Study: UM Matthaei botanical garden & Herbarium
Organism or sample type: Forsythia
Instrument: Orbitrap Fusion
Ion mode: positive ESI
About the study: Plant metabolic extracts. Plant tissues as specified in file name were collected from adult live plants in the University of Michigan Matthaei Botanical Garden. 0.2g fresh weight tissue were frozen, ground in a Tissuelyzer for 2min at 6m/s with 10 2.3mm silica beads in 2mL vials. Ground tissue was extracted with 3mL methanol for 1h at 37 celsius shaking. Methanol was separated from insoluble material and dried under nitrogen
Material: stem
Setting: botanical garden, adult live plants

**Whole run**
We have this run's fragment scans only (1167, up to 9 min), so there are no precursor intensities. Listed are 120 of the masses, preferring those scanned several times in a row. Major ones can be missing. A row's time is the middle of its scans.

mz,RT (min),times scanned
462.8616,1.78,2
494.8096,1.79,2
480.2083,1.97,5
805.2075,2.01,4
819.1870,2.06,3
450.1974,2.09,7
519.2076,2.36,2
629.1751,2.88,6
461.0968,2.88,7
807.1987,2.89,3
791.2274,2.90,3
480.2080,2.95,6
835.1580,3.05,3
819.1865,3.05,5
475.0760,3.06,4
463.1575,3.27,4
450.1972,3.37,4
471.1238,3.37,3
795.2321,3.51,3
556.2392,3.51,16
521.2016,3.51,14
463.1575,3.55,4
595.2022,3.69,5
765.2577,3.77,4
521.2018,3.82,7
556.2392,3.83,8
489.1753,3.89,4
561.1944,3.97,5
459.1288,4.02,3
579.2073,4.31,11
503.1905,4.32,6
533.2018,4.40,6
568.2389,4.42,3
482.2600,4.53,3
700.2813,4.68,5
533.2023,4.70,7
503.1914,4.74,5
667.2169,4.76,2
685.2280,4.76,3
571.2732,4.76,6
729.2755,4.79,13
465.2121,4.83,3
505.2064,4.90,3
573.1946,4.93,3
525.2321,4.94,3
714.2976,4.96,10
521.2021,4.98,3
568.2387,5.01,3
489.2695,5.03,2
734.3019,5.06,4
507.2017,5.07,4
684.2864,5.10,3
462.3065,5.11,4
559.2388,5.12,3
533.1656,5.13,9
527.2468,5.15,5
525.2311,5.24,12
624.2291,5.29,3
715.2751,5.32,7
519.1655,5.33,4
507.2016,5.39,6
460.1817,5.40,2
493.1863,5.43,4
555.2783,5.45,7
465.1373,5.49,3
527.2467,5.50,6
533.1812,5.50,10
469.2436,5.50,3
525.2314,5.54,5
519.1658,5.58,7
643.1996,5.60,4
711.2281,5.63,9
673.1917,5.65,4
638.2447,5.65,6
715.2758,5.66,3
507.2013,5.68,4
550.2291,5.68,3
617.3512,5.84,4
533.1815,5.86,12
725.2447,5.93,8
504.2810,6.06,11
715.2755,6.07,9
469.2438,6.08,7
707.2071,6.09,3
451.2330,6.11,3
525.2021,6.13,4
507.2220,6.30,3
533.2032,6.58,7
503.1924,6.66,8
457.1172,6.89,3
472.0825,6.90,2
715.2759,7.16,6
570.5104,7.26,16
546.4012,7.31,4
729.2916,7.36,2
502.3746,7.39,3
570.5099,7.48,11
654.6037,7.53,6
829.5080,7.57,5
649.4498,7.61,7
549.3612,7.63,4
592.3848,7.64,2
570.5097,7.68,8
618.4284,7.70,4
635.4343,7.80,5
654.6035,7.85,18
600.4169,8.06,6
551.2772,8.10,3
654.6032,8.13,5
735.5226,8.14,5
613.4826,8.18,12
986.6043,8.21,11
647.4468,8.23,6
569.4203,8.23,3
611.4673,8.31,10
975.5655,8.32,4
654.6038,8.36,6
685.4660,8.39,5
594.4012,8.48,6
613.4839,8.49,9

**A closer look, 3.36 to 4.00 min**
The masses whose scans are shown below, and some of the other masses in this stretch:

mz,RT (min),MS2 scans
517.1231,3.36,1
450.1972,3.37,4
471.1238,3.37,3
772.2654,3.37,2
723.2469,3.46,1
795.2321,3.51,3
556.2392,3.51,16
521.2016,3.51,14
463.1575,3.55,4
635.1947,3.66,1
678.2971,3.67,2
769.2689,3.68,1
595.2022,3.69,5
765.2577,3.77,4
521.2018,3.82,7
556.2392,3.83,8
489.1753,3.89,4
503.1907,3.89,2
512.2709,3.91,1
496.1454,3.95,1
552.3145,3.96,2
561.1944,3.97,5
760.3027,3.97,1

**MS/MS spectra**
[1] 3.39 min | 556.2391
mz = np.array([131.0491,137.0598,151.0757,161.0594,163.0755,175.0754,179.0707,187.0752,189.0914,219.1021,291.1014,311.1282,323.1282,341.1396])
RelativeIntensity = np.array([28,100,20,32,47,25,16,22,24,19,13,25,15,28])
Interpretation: Likely COc1cc(C(O)C2COC(c3ccc(OC4OC(CO)C(O)C(O)C4O)c(OC)c3)C2CO)ccc1O or a close isomer (C26H34O12, [M+NH4]+). Likely class: Lignan glycosides.
Ranked candidates for C26H34O12 [M+NH4]+: 8% olivil 4-O-glucopyranoside, COc1cc(CC2(O)COC(c3ccc(OC4OC(CO)C(O)C(O)C4O)c(OC)c3)C2CO)ccc1O; 8% COc1cc(C(O)C2COC(c3ccc(OC4OC(CO)C(O)C(O)C4O)c(OC)c3)C2CO)ccc1O; 6% Olivil 4'-O-glucoside, COc1cc(C2OCC(O)(Cc3ccc(OC4OC(CO)C(O)C(O)C4O)c(OC)c3)C2CO)ccc1O; 5% COc1cc2c(cc1O)CC(O)(CO)C(CO)C2c1ccc(OC2OC(CO)C(O)C(O)C2O)c(OC)c1; 4% Tanegoside (Not validated), COc1cc(C2OCC(C(OC3OC(CO)C(O)C(O)C3O)c3ccc(O)c(OC)c3)C2CO)ccc1O; 69% none of these
Peak assignments: 131.0491 C9H7O+; 137.0598 C8H9O2+; 151.0757 C9H11O2+; 161.0594 C10H9O2+; 163.0755 C10H11O2+; 175.0754 C11H11O2+; 179.0707 C10H11O3+; 187.0752 C12H11O2+; 189.0914 C12H13O2+; 219.1021 C13H15O3+; 291.1014 C19H15O3+

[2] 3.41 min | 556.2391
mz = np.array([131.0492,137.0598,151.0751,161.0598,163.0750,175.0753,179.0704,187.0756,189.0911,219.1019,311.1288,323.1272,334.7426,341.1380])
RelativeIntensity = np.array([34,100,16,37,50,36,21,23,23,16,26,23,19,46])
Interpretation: [M+NH4]+ of C26H34O12; a weak lead is COc1cc(C(OC2OC(CO)C(O)C(O)C2O)C(CO)Oc2ccc(C=CCO)cc2OC)ccc1O or something close to it. Likely class: Lignan glycosides.
Peak assignments: 131.0492 C9H7O+; 137.0598 C8H9O2+; 151.0751 C9H11O2+; 161.0598 C10H9O2+; 163.0750 C10H11O2+; 175.0753 C11H11O2+; 179.0704 C10H11O3+; 187.0756 C12H11O2+; 189.0911 C12H13O2+; 219.1019 C13H15O3+

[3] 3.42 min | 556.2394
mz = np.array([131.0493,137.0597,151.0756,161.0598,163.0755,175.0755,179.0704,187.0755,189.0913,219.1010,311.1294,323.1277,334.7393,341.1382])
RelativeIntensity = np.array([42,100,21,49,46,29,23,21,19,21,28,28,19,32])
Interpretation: [M+NH4]+ of C26H34O12; a weak lead is COc1cc(C(OC2OC(CO)C(O)C(O)C2O)C(CO)Oc2ccc(C=CCO)cc2OC)ccc1O or something close to it.
Peak assignments: 131.0493 C9H7O+; 137.0597 C8H9O2+; 151.0756 C9H11O2+; 161.0598 C10H9O2+; 163.0755 C10H11O2+; 175.0755 C11H11O2+; 179.0704 C10H11O3+; 187.0755 C12H11O2+; 189.0913 C12H13O2+; 219.1010 C13H15O3+

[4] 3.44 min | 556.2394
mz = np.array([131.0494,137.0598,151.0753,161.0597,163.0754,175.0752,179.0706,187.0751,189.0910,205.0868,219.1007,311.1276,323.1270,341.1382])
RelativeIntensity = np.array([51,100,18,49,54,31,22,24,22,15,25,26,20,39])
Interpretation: [M+NH4]+ of C26H34O12; a weak lead is COc1cc(C(OC2OC(CO)C(O)C(O)C2O)C(CO)Oc2ccc(C=CCO)cc2OC)ccc1O or something close to it.
Peak assignments: 131.0494 C9H7O+; 137.0598 C8H9O2+; 151.0753 C9H11O2+; 161.0597 C10H9O2+; 163.0754 C10H11O2+; 175.0752 C11H11O2+; 179.0706 C10H11O3+; 187.0751 C12H11O2+; 189.0910 C12H13O2+; 205.0868 C12H13O3+; 219.1007 C13H15O3+

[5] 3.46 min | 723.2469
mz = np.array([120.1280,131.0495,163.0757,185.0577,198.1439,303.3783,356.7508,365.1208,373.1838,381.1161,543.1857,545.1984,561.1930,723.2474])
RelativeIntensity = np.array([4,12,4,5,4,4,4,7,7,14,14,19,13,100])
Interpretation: Likely formula C32H44O17 ([M+Na]+, ion C32H44NaO17+).
Peak assignments: 131.0495 C9H7O+; 163.0757 C10H11O2+; 185.0577 C10H10NaO2+; 365.1208 C16H22NaO8+; 373.1838 C16H30NaO8+; 381.1161 C16H22NaO9+; 543.1857 C26H32NaO11+; 545.1984 C26H34NaO11+; 561.1930 C26H34NaO12+; 723.2474 C32H44NaO17+ precursor

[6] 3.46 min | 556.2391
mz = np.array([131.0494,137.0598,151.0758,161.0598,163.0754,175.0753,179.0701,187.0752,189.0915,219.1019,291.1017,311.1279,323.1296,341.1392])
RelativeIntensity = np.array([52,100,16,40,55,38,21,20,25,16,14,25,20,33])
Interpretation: [M+NH4]+ of C26H34O12; a weak lead is COc1cc(C(OC2OC(CO)C(O)C(O)C2O)C(CO)Oc2ccc(C=CCO)cc2OC)ccc1O or something close to it.
Peak assignments: 131.0494 C9H7O+; 137.0598 C8H9O2+; 151.0758 C9H11O2+; 161.0598 C10H9O2+; 163.0754 C10H11O2+; 175.0753 C11H11O2+; 179.0701 C10H11O3+; 187.0752 C12H11O2+; 189.0915 C12H13O2+; 219.1019 C13H15O3+; 291.1017 C19H15O3+

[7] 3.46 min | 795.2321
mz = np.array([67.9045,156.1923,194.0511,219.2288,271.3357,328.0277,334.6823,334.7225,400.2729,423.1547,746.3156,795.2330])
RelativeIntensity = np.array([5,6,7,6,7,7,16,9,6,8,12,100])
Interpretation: Best ion formula, uncertain: C34H44NaO20+. This ion alone may not settle the call.

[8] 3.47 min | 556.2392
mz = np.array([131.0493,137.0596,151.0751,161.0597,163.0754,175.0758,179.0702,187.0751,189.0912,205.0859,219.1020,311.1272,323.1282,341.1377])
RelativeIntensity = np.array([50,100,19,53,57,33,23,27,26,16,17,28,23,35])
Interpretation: [M+NH4]+ of C26H34O12; a weak lead is COc1cc(C(OC2OC(CO)C(O)C(O)C2O)C(CO)Oc2ccc(C=CCO)cc2OC)ccc1O or something close to it.
Peak assignments: 131.0493 C9H7O+; 137.0596 C8H9O2+; 151.0751 C9H11O2+; 161.0597 C10H9O2+; 163.0754 C10H11O2+; 175.0758 C11H11O2+; 179.0702 C10H11O3+; 187.0751 C12H11O2+; 189.0912 C12H13O2+; 205.0859 C12H13O3+; 219.1020 C13H15O3+

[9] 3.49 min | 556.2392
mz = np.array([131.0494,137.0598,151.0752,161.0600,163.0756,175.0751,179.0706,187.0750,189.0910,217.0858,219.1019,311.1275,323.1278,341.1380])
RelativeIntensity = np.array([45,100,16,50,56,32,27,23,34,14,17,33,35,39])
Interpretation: [M+NH4]+ of C26H34O12; a weak lead is COc1cc(C(OC2OC(CO)C(O)C(O)C2O)C(CO)Oc2ccc(C=CCO)cc2OC)ccc1O or something close to it.
Peak assignments: 131.0494 C9H7O+; 137.0598 C8H9O2+; 151.0752 C9H11O2+; 161.0600 C10H9O2+; 163.0756 C10H11O2+; 175.0751 C11H11O2+; 179.0706 C10H11O3+; 187.0750 C12H11O2+; 189.0910 C12H13O2+; 217.0858 C13H13O3+; 219.1019 C13H15O3+

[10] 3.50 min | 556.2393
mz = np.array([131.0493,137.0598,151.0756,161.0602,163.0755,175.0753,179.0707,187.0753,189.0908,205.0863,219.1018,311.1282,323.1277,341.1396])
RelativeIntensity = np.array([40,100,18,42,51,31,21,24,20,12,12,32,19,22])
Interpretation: [M+NH4]+ of C26H34O12; a weak lead is COc1cc(C(OC2OC(CO)C(O)C(O)C2O)C(CO)Oc2ccc(C=CCO)cc2OC)ccc1O or something close to it.
Peak assignments: 131.0493 C9H7O+; 137.0598 C8H9O2+; 151.0756 C9H11O2+; 161.0602 C10H9O2+; 163.0755 C10H11O2+; 175.0753 C11H11O2+; 179.0707 C10H11O3+; 187.0753 C12H11O2+; 189.0908 C12H13O2+; 205.0863 C12H13O3+; 219.1018 C13H15O3+

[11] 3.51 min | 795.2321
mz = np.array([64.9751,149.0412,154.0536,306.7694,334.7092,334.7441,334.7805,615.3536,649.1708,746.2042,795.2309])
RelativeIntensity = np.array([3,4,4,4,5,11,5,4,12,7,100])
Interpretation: Best ion formula, uncertain: C34H44NaO20+. This ion alone may not settle the call.

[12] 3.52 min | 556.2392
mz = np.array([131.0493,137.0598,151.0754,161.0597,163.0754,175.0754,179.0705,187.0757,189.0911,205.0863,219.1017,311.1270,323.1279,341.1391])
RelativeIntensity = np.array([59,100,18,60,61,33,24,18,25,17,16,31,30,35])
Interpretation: [M+NH4]+ of C26H34O12; a weak lead is COc1cc(C(OC2OC(CO)C(O)C(O)C2O)C(CO)Oc2ccc(C=CCO)cc2OC)ccc1O or something close to it.
Peak assignments: 131.0493 C9H7O+; 137.0598 C8H9O2+; 151.0754 C9H11O2+; 161.0597 C10H9O2+; 163.0754 C10H11O2+; 175.0754 C11H11O2+; 179.0705 C10H11O3+; 187.0757 C12H11O2+; 189.0911 C12H13O2+; 205.0863 C12H13O3+; 219.1017 C13H15O3+

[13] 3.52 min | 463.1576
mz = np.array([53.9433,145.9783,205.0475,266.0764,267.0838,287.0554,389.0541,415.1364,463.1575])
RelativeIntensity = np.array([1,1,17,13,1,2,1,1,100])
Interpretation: [M+Na]+ of C21H28O10; best candidate, uncertain: COc1cc(C(O)C(CO)Oc2c(OC)cc(C(O)C(O)CO)cc2OC)ccc1O.
Ranked candidates for C21H28O10 [M+Na]+: 60% COc1cc(C(O)C(CO)Oc2c(OC)cc(C(O)C(O)CO)cc2OC)ccc1O; 40% none of these
Peak assignments: 205.0475 C9H10NaO4+; 266.0764 C11H15NaO6+•; 267.0838 C11H16NaO6+; 415.1364 C20H24NaO8+ loss of CH4O2; 463.1575 C21H28NaO10+ precursor

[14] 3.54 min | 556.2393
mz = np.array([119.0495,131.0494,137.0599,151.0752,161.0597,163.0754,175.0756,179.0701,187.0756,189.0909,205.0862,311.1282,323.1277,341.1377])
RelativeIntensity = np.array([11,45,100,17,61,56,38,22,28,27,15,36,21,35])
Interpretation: [M+NH4]+ of C26H34O12; a weak lead is COc1cc(C(OC2OC(CO)C(O)C(O)C2O)C(CO)Oc2ccc(C=CCO)cc2OC)ccc1O or something close to it.
Peak assignments: 119.0495 C8H7O+; 131.0494 C9H7O+; 137.0599 C8H9O2+; 151.0752 C9H11O2+; 161.0597 C10H9O2+; 163.0754 C10H11O2+; 175.0756 C11H11O2+; 179.0701 C10H11O3+; 187.0756 C12H11O2+; 189.0909 C12H13O2+; 205.0862 C12H13O3+

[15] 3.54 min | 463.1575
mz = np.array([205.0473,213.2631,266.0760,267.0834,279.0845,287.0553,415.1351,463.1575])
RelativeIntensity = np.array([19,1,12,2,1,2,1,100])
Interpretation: [M+Na]+ of C21H28O10; best candidate, uncertain: COc1cc(C(O)C(CO)Oc2c(OC)cc(C(O)C(O)CO)cc2OC)ccc1O.
Ranked candidates for C21H28O10 [M+Na]+: 60% COc1cc(C(O)C(CO)Oc2c(OC)cc(C(O)C(O)CO)cc2OC)ccc1O; 40% none of these
Peak assignments: 205.0473 C9H10NaO4+; 266.0760 C11H15NaO6+•; 267.0834 C11H16NaO6+; 279.0845 C12H16NaO6+; 415.1351 C20H24NaO8+ loss of CH4O2; 463.1575 C21H28NaO10+ precursor

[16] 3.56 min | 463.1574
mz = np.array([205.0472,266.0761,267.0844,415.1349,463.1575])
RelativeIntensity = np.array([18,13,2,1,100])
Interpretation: [M+Na]+ of C21H28O10; best candidate, uncertain: COc1cc(C(O)C(CO)Oc2c(OC)cc(C(O)C(O)CO)cc2OC)ccc1O.
Ranked candidates for C21H28O10 [M+Na]+: 61% COc1cc(C(O)C(CO)Oc2c(OC)cc(C(O)C(O)CO)cc2OC)ccc1O; 39% none of these
Peak assignments: 205.0472 C9H10NaO4+; 266.0761 C11H15NaO6+•; 267.0844 C11H16NaO6+; 415.1349 C20H24NaO8+ loss of CH4O2; 463.1575 C21H28NaO10+ precursor

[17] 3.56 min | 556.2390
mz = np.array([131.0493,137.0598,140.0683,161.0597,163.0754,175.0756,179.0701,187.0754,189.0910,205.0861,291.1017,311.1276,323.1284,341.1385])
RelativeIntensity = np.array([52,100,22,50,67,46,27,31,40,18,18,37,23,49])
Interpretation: [M+NH4]+ of C26H34O12; a weak lead is COc1cc(C(OC2OC(CO)C(O)C(O)C2O)C(CO)Oc2ccc(C=CCO)cc2OC)ccc1O or something close to it.
Peak assignments: 131.0493 C9H7O+; 137.0598 C8H9O2+; 161.0597 C10H9O2+; 163.0754 C10H11O2+; 175.0756 C11H11O2+; 179.0701 C10H11O3+; 187.0754 C12H11O2+; 189.0910 C12H13O2+; 205.0861 C12H13O3+; 291.1017 C19H15O3+

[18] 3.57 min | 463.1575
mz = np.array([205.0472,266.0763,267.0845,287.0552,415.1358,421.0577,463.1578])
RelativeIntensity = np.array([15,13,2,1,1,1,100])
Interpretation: [M+Na]+ of C21H28O10; best candidate, uncertain: COc1cc(C(O)C(CO)Oc2c(OC)cc(C(O)C(O)CO)cc2OC)ccc1O.
Ranked candidates for C21H28O10 [M+Na]+: 60% COc1cc(C(O)C(CO)Oc2c(OC)cc(C(O)C(O)CO)cc2OC)ccc1O; 40% none of these
Peak assignments: 205.0472 C9H10NaO4+; 266.0763 C11H15NaO6+•; 267.0845 C11H16NaO6+; 415.1358 C20H24NaO8+ loss of CH4O2; 463.1578 C21H28NaO10+ precursor

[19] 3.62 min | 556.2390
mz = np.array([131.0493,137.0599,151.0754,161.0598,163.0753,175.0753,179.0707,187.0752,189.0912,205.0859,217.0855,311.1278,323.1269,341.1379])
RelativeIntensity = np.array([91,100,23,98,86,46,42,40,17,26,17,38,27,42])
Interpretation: [M+NH4]+ of C26H34O12; a weak lead is COc1cc(C(OC2OC(CO)C(O)C(O)C2O)C(CO)Oc2ccc(C=CCO)cc2OC)ccc1O or something close to it.
Peak assignments: 131.0493 C9H7O+; 137.0599 C8H9O2+; 151.0754 C9H11O2+; 161.0598 C10H9O2+; 163.0753 C10H11O2+; 175.0753 C11H11O2+; 179.0707 C10H11O3+; 187.0752 C12H11O2+; 189.0912 C12H13O2+; 205.0859 C12H13O3+; 217.0855 C13H13O3+

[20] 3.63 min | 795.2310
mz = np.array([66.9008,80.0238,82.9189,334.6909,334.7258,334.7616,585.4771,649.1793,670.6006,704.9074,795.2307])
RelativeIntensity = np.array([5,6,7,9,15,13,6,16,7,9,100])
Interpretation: Best ion formula, uncertain: C34H44NaO20+.

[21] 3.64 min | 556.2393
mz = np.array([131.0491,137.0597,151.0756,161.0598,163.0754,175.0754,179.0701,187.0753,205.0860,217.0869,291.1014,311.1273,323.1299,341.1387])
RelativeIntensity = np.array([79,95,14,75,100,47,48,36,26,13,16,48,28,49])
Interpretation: [M+NH4]+ of C26H34O12; a weak lead is COc1cc(C(OC2OC(CO)C(O)C(O)C2O)C(CO)Oc2ccc(C=CCO)cc2OC)ccc1O or something close to it.
Peak assignments: 131.0491 C9H7O+; 137.0597 C8H9O2+; 151.0756 C9H11O2+; 161.0598 C10H9O2+; 163.0754 C10H11O2+; 175.0754 C11H11O2+; 179.0701 C10H11O3+; 187.0753 C12H11O2+; 205.0860 C12H13O3+; 217.0869 C13H13O3+; 291.1014 C19H15O3+

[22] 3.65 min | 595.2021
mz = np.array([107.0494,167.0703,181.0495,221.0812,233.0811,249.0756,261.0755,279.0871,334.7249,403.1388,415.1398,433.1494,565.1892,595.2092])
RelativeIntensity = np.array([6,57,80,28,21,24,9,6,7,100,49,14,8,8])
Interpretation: Composition C28H35O14+; not identified further.
Peak assignments: 107.0494 C7H7O+; 167.0703 C9H11O3+; 181.0495 C9H9O4+; 221.0812 C12H13O4+; 233.0811 C13H13O4+; 249.0756 C13H13O5+; 261.0755 C14H13O5+; 279.0871 C14H15O6+; 403.1388 C21H23O8+; 415.1398 C22H23O8+; 433.1494 C22H25O9+; 565.1892 C27H33O13+ loss of CH2O; 595.2092 C28H35O14+ precursor

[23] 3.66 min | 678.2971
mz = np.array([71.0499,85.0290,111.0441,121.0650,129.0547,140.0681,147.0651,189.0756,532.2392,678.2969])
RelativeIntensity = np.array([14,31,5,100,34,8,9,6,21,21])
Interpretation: Precursor ion composition C30H48NO16+; no structure assigned.
Peak assignments: 71.0499 C4H7O+; 85.0290 C4H5O2+; 111.0441 C6H7O2+; 121.0650 C8H9O+; 129.0547 C6H9O3+; 147.0651 C6H11O4+; 189.0756 C8H13O5+; 532.2392 C24H38NO12+; 678.2969 C30H48NO16+ precursor

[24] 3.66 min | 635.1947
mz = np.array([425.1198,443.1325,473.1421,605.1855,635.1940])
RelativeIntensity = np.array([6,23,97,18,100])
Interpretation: Likely formula C28H36O15 ([M+Na]+, ion C28H36NaO15+).
Peak assignments: 425.1198 C21H22NaO8+; 473.1421 C22H26NaO10+; 605.1855 C27H34NaO14+ loss of CH2O; 635.1940 C28H36NaO15+ precursor

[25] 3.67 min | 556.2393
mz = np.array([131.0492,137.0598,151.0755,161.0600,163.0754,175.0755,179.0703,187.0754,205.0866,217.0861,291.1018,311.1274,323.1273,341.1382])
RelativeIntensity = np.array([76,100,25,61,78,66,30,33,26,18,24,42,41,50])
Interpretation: [M+NH4]+ of C26H34O12; a weak lead is COc1cc(C(OC2OC(CO)C(O)C(O)C2O)C(CO)Oc2ccc(C=CCO)cc2OC)ccc1O or something close to it.
Peak assignments: 131.0492 C9H7O+; 137.0598 C8H9O2+; 151.0755 C9H11O2+; 161.0600 C10H9O2+; 163.0754 C10H11O2+; 175.0755 C11H11O2+; 179.0703 C10H11O3+; 187.0754 C12H11O2+; 205.0866 C12H13O3+; 217.0861 C13H13O3+; 291.1018 C19H15O3+

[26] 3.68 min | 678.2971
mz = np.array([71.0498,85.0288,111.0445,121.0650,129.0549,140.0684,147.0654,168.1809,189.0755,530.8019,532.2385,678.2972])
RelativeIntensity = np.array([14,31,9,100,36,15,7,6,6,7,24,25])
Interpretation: Losses from the precursor: C6H10O4 to 532.2385. Formula candidates: C30H48NO16+ 0.79. The first would be C30H44O16 as [M+NH4]+. Assuming C30H48NO16+: assigned ions: 532.2385 C24H38NO12+, 189.0755 C8H13O5+, 147.0654 C6H11O4+, 129.0549 C6H9O3+, 121.0650 C8H9O+, 111.0445 C6H7O2+, 85.0288 C4H5O2+, 71.0498 C4H7O+. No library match.

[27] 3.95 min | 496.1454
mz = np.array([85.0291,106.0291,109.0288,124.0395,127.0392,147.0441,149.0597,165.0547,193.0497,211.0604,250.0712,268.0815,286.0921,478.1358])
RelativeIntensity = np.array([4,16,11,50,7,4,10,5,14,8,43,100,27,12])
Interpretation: Composition C22H26NO12+; not identified further.
Peak assignments: 85.0291 C4H5O2+; 106.0291 C6H4NO+; 109.0288 C6H5O2+; 124.0395 C6H6NO2+; 127.0392 C6H7O3+; 147.0441 C9H7O2+; 149.0597 C9H9O2+; 165.0547 C9H9O3+; 193.0497 C10H9O4+; 211.0604 C10H11O5+; 250.0712 C12H12NO5+; 268.0815 C12H14NO6+; 286.0921 C12H16NO7+; 478.1358 C22H24NO11+ loss of H2O

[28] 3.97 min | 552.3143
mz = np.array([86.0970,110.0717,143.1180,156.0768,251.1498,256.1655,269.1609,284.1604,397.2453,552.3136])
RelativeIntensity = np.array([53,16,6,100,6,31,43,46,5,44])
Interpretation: Likely formula C25H41N7O7 ([M+H]+, ion C25H42N7O7+). Likely class: Polypeptides.
Peak assignments: 86.0970 C5H12N+; 110.0717 C5H8N3+; 143.1180 C7H15N2O+; 156.0768 C6H10N3O2+; 256.1655 C12H22N3O3+; 284.1604 C13H22N3O4+; 397.2453 C19H33N4O5+; 552.3136 C25H42N7O7+ precursor

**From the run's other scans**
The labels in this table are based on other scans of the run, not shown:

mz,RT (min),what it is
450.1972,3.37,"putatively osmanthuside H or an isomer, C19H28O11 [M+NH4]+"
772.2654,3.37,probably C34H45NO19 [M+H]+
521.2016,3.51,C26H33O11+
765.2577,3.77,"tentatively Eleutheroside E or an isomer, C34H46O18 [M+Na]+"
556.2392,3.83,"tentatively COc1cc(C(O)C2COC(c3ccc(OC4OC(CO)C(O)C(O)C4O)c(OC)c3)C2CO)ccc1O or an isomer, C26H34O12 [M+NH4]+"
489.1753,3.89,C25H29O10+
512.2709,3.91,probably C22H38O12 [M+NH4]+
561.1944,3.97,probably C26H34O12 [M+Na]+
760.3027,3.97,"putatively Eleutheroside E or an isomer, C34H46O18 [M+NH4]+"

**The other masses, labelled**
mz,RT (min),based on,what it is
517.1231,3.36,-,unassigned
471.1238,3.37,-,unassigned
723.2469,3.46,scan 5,probably C32H44O17 [M+Na]+
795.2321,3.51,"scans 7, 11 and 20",tentatively C34H44NaO20+
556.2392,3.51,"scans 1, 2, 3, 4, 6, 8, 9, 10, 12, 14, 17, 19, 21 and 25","likely COc1cc(C(O)C2COC(c3ccc(OC4OC(CO)C(O)C(O)C4O)c(OC)c3)C2CO)ccc1O or an isomer, C26H34O12 [M+NH4]+"
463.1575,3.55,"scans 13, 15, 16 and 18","tentatively COc1cc(C(O)C(CO)Oc2c(OC)cc(C(O)C(O)CO)cc2OC)ccc1O, C21H28O10 [M+Na]+"
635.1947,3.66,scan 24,probably C28H36O15 [M+Na]+
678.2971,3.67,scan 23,C30H48NO16+
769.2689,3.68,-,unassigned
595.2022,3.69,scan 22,C28H35O14+
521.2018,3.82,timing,probably [M+H-H2O]+ of the molecule that gives 556.2392 (C26H34O12)
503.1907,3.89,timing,probably [M+H-2H2O]+ of the molecule that gives 556.2392 (C26H34O12)
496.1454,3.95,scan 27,C22H26NO12+
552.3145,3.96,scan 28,probably C25H41N7O7 [M+H]+

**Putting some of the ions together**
- At 3.83 min, 3 masses probably come from one molecule, tentatively COc1cc(C(O)C2COC(c3ccc(OC4OC(CO)C(O)C(O)C4O)c(OC)c3)C2CO)ccc1O or an isomer (C26H34O12): 556.2392 [M+NH4]+, 521.2018 [M+H-H2O]+ and 503.1907 [M+H-2H2O]+.